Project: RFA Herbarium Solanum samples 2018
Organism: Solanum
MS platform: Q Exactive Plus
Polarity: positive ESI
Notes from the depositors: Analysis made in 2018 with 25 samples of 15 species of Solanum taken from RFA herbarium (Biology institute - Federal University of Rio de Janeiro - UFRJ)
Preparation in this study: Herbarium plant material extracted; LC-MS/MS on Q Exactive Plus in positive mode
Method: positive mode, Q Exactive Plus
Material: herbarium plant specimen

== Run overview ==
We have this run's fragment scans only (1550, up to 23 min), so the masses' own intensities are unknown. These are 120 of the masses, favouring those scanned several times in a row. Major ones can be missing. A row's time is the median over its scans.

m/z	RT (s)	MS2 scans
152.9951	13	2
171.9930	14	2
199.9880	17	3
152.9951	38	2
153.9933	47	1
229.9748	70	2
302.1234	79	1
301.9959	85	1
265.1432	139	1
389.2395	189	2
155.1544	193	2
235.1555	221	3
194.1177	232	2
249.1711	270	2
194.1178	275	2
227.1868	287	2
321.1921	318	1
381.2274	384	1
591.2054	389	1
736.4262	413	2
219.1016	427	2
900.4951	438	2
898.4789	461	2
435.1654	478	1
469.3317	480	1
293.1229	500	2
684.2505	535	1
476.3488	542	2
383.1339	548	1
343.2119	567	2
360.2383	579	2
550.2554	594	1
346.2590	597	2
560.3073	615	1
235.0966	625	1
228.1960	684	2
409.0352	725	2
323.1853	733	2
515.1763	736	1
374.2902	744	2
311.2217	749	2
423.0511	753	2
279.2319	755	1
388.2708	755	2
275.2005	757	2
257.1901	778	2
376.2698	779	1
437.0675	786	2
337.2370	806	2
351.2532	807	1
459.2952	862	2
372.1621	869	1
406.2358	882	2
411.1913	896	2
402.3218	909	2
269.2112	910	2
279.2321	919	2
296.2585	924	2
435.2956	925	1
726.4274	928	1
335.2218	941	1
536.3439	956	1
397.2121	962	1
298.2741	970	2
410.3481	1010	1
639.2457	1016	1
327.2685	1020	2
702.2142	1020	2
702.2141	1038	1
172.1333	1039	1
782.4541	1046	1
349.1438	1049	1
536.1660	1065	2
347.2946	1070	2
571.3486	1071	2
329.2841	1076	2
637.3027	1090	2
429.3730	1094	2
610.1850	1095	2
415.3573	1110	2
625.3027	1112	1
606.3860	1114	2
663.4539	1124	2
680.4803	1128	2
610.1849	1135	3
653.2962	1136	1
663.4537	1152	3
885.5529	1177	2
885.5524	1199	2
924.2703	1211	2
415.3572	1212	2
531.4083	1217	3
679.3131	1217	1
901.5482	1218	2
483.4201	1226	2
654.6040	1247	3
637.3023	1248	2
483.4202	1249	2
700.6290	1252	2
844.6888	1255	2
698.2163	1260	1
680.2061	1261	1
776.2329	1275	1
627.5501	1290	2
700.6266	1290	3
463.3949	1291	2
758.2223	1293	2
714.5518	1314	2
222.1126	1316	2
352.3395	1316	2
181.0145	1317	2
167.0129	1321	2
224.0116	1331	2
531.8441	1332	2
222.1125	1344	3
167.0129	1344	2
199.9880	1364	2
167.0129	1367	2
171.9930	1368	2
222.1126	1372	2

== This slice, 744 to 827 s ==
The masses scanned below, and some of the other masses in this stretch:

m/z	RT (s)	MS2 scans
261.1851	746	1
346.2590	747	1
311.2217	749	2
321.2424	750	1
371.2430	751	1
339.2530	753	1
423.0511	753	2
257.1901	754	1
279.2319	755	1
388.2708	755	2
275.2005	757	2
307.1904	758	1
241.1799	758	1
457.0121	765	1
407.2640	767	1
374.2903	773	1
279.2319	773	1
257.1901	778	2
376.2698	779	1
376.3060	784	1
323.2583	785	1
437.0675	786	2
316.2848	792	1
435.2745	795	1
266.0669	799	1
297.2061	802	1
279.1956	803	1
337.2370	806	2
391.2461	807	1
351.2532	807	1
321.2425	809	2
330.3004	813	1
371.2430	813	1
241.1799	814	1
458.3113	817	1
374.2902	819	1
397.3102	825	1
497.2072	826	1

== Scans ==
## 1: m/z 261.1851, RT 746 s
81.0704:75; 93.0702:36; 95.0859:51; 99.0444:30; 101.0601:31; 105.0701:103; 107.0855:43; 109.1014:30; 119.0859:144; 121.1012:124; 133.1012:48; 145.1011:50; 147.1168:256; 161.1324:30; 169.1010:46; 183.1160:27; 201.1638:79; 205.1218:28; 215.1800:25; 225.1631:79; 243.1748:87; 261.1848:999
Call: Peaks explained: 147.1168 C11H15+, 119.0859 C9H11+. Composition C17H25O2+; not identified further.

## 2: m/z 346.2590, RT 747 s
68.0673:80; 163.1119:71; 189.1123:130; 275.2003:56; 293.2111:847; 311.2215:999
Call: Fragment formulas: 311.2215 C18H31O4+, 293.2111 C18H29O3+. Composition C18H36NO5+; not identified further.

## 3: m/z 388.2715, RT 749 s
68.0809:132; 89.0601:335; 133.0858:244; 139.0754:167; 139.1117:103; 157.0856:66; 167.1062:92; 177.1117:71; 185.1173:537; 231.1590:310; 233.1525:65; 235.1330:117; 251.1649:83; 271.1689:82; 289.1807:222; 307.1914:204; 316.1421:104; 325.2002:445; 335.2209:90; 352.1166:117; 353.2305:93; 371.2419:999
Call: Small ions: 157.0856 C8H13O3+, 139.1117 C9H15O+, 139.0754 C8H11O2+, 133.0858 C6H13O3+, 89.0601 C4H9O2+. Commonly read as 133.0858 (polyethylene glycol unit), 89.0601 (polyethylene glycol unit), though other structures fit.

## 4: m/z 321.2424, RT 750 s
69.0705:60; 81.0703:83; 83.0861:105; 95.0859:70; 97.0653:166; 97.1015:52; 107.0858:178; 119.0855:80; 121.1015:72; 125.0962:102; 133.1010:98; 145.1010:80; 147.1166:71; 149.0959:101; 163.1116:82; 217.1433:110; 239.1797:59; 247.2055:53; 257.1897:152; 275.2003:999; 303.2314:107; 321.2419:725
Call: Assigned ions: 275.2003 C18H27O2+, 107.0858 C8H11+. Composition C20H33O3+; not identified further.

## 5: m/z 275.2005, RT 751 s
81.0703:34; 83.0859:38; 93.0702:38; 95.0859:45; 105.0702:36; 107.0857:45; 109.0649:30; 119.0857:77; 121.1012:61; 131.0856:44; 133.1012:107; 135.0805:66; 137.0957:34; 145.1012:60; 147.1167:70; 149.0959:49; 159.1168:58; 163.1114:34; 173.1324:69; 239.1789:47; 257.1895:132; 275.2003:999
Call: Fragment formulas: 257.1895 C18H25O+, 133.1012 C10H13+, 119.0857 C9H11+. Composition C18H27O2+; not identified further. Class: Fatty Acyls. Possibly formed in the source.

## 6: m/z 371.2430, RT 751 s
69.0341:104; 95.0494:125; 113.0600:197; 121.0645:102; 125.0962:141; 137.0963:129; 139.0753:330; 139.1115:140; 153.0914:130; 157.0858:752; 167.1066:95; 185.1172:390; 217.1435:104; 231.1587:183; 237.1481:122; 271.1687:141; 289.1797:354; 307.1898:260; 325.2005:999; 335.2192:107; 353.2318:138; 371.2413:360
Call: Assigned ions: 325.2005 C18H29O5+, 157.0858 C8H13O3+. Composition C20H35O6+; not identified further.

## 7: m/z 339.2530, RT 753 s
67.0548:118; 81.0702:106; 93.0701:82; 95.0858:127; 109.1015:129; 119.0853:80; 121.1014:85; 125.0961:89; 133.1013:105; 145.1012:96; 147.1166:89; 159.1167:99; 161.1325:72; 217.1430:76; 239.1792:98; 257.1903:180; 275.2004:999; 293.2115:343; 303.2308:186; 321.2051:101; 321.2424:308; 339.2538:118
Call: Composition C20H35O4+; not identified further.

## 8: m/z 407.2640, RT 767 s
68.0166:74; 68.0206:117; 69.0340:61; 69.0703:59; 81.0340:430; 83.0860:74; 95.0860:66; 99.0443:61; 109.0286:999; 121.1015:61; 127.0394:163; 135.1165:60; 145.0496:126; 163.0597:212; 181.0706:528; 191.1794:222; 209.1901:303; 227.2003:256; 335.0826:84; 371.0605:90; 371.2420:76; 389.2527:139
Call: Fragments: 181.0706 C6H13O6+, 109.0286 C6H5O2+. Ion C20H39O8+, likely [M+H]+ of C20H38O8; structure open. Class: Fatty Acyls.
Ranked candidates for C20H38O8 [M+H]+:
  CCCCCCCCCCCC(O)CC(=O)OCC(O)C(O)C(O)C(O)C=O (in silico) (0.12)
  none of these (0.88)

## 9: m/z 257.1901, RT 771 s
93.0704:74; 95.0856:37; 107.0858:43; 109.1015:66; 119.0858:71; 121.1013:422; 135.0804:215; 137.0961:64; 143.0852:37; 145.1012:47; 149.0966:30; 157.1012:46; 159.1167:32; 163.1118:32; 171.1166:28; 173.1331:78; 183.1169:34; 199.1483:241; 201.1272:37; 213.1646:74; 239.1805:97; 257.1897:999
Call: Fragments: 199.1483 C15H19+, 135.0804 C9H11O+, 121.1013 C9H13+. Composition C18H25O+; not identified further. Class: Prenol lipids.

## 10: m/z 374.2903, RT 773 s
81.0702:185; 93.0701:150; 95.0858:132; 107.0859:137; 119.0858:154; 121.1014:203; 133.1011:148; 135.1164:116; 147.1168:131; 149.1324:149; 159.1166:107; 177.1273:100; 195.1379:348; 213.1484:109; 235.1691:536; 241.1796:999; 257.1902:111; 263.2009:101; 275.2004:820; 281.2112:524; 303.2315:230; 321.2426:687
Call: Fragments: 321.2426 C20H33O3+, 303.2315 C20H31O2+, 281.2112 C17H29O3+, 275.2004 C18H27O2+, 241.1796 C14H25O3+, 195.1379 C12H19O2+. Ion C20H40NO5+, likely [M+NH4]+ of C20H36O5; structure open.

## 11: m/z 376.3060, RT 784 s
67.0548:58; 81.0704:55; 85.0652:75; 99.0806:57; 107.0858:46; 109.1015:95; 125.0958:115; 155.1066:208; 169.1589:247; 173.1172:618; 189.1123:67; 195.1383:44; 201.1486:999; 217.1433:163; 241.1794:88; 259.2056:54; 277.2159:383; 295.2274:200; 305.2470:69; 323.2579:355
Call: Fragment formulas: 201.1486 C11H21O3+, 173.1172 C9H17O3+. Ion C20H42NO5+, likely [M+NH4]+ of C20H38O5; structure open.

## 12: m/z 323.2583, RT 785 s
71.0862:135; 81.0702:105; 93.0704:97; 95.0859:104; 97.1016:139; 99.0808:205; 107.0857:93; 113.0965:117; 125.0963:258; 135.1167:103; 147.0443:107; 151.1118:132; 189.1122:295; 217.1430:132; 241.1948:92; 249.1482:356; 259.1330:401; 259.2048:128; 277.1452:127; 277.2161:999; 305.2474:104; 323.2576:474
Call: Comes out with scan 11, and the two masses fit one molecule, C20H38O5, as [M+NH4]+ there and [M+H-2H2O]+ here. So this ion is probably C20H35O3+.

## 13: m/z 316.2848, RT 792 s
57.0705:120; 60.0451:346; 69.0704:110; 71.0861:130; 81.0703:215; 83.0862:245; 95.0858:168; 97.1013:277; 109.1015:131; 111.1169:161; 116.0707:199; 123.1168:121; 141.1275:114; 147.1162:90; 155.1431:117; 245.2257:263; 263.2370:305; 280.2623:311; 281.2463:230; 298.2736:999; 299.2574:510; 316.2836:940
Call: Assigned ions: 299.2574 C18H35O3+, 298.2736 C18H36NO2+, 263.2370 C18H31O+. Composition C18H38NO3+; not identified further.

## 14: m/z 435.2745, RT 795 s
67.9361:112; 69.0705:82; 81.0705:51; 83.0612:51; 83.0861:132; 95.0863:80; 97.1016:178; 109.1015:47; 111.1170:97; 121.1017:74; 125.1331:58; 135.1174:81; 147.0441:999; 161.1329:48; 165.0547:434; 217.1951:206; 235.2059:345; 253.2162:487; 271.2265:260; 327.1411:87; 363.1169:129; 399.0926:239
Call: Fragments: 253.2162 C16H29O2+, 147.0441 C9H7O2+. Ion C25H39O6+, likely [M+H]+ of C25H38O6; structure open.

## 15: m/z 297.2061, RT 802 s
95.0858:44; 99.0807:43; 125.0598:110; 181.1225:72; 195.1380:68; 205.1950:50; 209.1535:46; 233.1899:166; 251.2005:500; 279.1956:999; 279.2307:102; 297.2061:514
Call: Assigned ions: 279.1956 C17H27O3+, 251.2005 C16H27O2+, 233.1899 C16H25O+, 205.1950 C15H25+, 99.0807 C6H11O+, 95.0858 C7H11+. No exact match. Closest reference: a known compound, CC(C(=O)O)=C1CCC2(C)CCC(O)C(C)C2C1=O ([M+H]+ 267.1591), shifted by +30.0470 (+C2H6). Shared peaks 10, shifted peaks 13. Likely C17H28O4, observed as [M+H]+. The formula is firmer than the structure.

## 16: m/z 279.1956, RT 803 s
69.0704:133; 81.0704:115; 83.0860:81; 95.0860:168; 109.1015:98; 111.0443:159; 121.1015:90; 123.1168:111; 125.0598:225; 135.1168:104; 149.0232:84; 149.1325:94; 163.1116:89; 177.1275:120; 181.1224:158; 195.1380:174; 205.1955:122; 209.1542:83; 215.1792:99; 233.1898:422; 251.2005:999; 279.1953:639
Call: Appears at about the same time as scan 15, and the two masses fit one molecule, C17H28O4, as [M+H]+ there and [M+H-H2O]+ here. The ion is then C17H27O3+.

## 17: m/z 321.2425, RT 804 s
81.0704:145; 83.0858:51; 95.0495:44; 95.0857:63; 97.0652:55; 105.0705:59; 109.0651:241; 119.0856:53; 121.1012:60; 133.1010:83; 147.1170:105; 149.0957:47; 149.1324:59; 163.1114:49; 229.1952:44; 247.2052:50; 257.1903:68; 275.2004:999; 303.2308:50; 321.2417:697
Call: Assigned ions: 275.2004 C18H27O2+, 109.0651 C7H9O+. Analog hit: FA 18:2;O3 | [M+H-2H2O]+ | delta +28.0313 | +C2H4. 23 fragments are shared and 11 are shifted. Ion formula C20H33O3+. Suggests C2H4 more (chain two carbons longer, or two methyls). Treat the relationship as a lead only.

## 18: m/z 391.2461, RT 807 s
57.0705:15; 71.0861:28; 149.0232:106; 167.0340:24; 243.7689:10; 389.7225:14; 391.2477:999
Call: Ion C21H36NaO5+, likely [M+Na]+ of C21H36O5; structure open. Class: Fatty Acyls. A better scan would help confirm this.
Ranked candidates for C21H36O5 [M+Na]+:
  2-(2,3-dihydroxypropoxy)octadeca-9,12,15-trienoic acid, CCC=CCC=CCC=CCCCCCCC(OCC(O)CO)C(=O)O (0.16)
  none of these (0.84)

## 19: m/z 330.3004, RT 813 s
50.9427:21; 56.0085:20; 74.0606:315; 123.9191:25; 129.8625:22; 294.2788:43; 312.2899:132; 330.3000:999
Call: Composition C19H40NO3+; not identified further.

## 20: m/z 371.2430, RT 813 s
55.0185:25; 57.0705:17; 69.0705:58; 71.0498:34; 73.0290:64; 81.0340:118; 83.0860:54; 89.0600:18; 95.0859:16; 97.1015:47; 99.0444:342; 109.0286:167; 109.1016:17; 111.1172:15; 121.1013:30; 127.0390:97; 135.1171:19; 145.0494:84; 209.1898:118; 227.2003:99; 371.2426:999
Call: Fragment formulas: 109.0286 C6H5O2+, 99.0444 C5H7O2+. C20H35O6+ fits the precursor's mass; [M+H]+ of C20H34O6. Structure not assigned.

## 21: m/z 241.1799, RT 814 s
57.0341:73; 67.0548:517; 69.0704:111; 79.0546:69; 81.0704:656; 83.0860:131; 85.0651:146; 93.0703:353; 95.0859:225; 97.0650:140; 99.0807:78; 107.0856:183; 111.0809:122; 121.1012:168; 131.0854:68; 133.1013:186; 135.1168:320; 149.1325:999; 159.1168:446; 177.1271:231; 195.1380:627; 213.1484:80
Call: Fragment formulas: 195.1380 C12H19O2+, 159.1168 C12H15+, 149.1325 C11H17+, 93.0703 C7H9+, 81.0704 C6H9+, 67.0548 C5H7+. Tentatively the lipid FA 12:2;O ethyl ester (C14H24O3, [M+H]+).

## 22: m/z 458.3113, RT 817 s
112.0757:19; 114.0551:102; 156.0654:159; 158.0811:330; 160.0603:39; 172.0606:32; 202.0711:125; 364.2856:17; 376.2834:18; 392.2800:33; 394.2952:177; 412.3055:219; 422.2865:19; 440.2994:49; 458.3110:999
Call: Peaks explained: 412.3055 C23H42NO5+, 394.2952 C23H40NO4+, 158.0811 C7H12NO3+. Composition C24H44NO7+; not identified further.

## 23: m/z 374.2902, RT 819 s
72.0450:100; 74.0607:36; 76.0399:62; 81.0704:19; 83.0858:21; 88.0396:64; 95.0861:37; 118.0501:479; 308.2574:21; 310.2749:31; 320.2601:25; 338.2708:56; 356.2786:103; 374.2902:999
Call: Assigned ions: 118.0501 C4H8NO3+, 95.0861 C7H11+, 88.0396 C3H6NO2+, 76.0399 C2H6NO2+, 74.0607 C3H8NO+, 72.0450 C3H6NO+. Ion C20H40NO5+, likely [M+H]+ of C20H39NO5; structure open.

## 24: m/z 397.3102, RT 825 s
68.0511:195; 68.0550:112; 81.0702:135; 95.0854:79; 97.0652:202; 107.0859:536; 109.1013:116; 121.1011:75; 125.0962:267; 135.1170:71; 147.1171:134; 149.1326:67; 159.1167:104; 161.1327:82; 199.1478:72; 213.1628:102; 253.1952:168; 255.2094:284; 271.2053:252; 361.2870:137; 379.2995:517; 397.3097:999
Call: Fragment formulas: 379.2995 C27H39O+, 125.0962 C8H13O+, 107.0859 C8H11+. Composition C27H41O2+; not identified further. Class: Steroids and steroid derivatives.

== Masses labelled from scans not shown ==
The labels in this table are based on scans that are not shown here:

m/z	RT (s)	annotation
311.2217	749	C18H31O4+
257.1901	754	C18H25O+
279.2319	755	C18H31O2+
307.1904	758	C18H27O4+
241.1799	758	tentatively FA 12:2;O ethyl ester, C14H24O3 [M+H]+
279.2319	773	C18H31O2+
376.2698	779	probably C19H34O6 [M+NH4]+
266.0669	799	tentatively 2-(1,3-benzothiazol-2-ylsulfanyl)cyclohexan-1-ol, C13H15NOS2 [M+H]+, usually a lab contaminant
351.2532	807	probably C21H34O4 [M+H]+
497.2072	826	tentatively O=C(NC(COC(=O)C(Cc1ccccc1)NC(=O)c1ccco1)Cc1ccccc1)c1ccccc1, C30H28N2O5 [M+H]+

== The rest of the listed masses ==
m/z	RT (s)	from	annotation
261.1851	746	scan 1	C17H25O2+
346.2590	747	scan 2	C18H36NO5+
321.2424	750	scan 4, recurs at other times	C20H33O3+ (perhaps background, or a peak's tail)
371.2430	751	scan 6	C20H35O6+
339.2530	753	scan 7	C20H35O4+
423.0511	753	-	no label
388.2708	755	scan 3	no label
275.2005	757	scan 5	C18H27O2+
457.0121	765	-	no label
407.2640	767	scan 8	probably C20H38O8 [M+H]+
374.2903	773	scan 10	probably C20H36O5 [M+NH4]+
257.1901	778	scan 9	C18H25O+
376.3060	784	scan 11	probably C20H38O5 [M+NH4]+
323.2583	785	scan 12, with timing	probably [M+H-2H2O]+ of the molecule that gives 376.3060 (C20H38O5)
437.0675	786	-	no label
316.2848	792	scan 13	C18H38NO3+
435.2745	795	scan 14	probably C25H38O6 [M+H]+
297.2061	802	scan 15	probably C17H28O4 [M+H]+
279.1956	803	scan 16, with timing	probably [M+H-H2O]+ of the molecule that gives 297.2061 (C17H28O4)
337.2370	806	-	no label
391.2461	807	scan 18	probably C21H36O5 [M+Na]+
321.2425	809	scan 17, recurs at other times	C20H33O3+ (perhaps background, or a peak's tail)
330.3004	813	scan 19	C19H40NO3+
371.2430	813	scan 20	probably C20H34O6 [M+H]+
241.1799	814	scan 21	tentatively FA 12:2;O ethyl ester, C14H24O3 [M+H]+
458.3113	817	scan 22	C24H44NO7+
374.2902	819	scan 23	probably C20H39NO5 [M+H]+
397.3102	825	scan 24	C27H41O2+

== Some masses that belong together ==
- At 784 s, 2 masses probably come from one molecule, C20H38O5: 376.3060 [M+NH4]+ and 323.2583 [M+H-2H2O]+.
- At 802 s, 2 masses probably come from one molecule, C17H28O4: 297.2061 [M+H]+ and 279.1956 [M+H-H2O]+.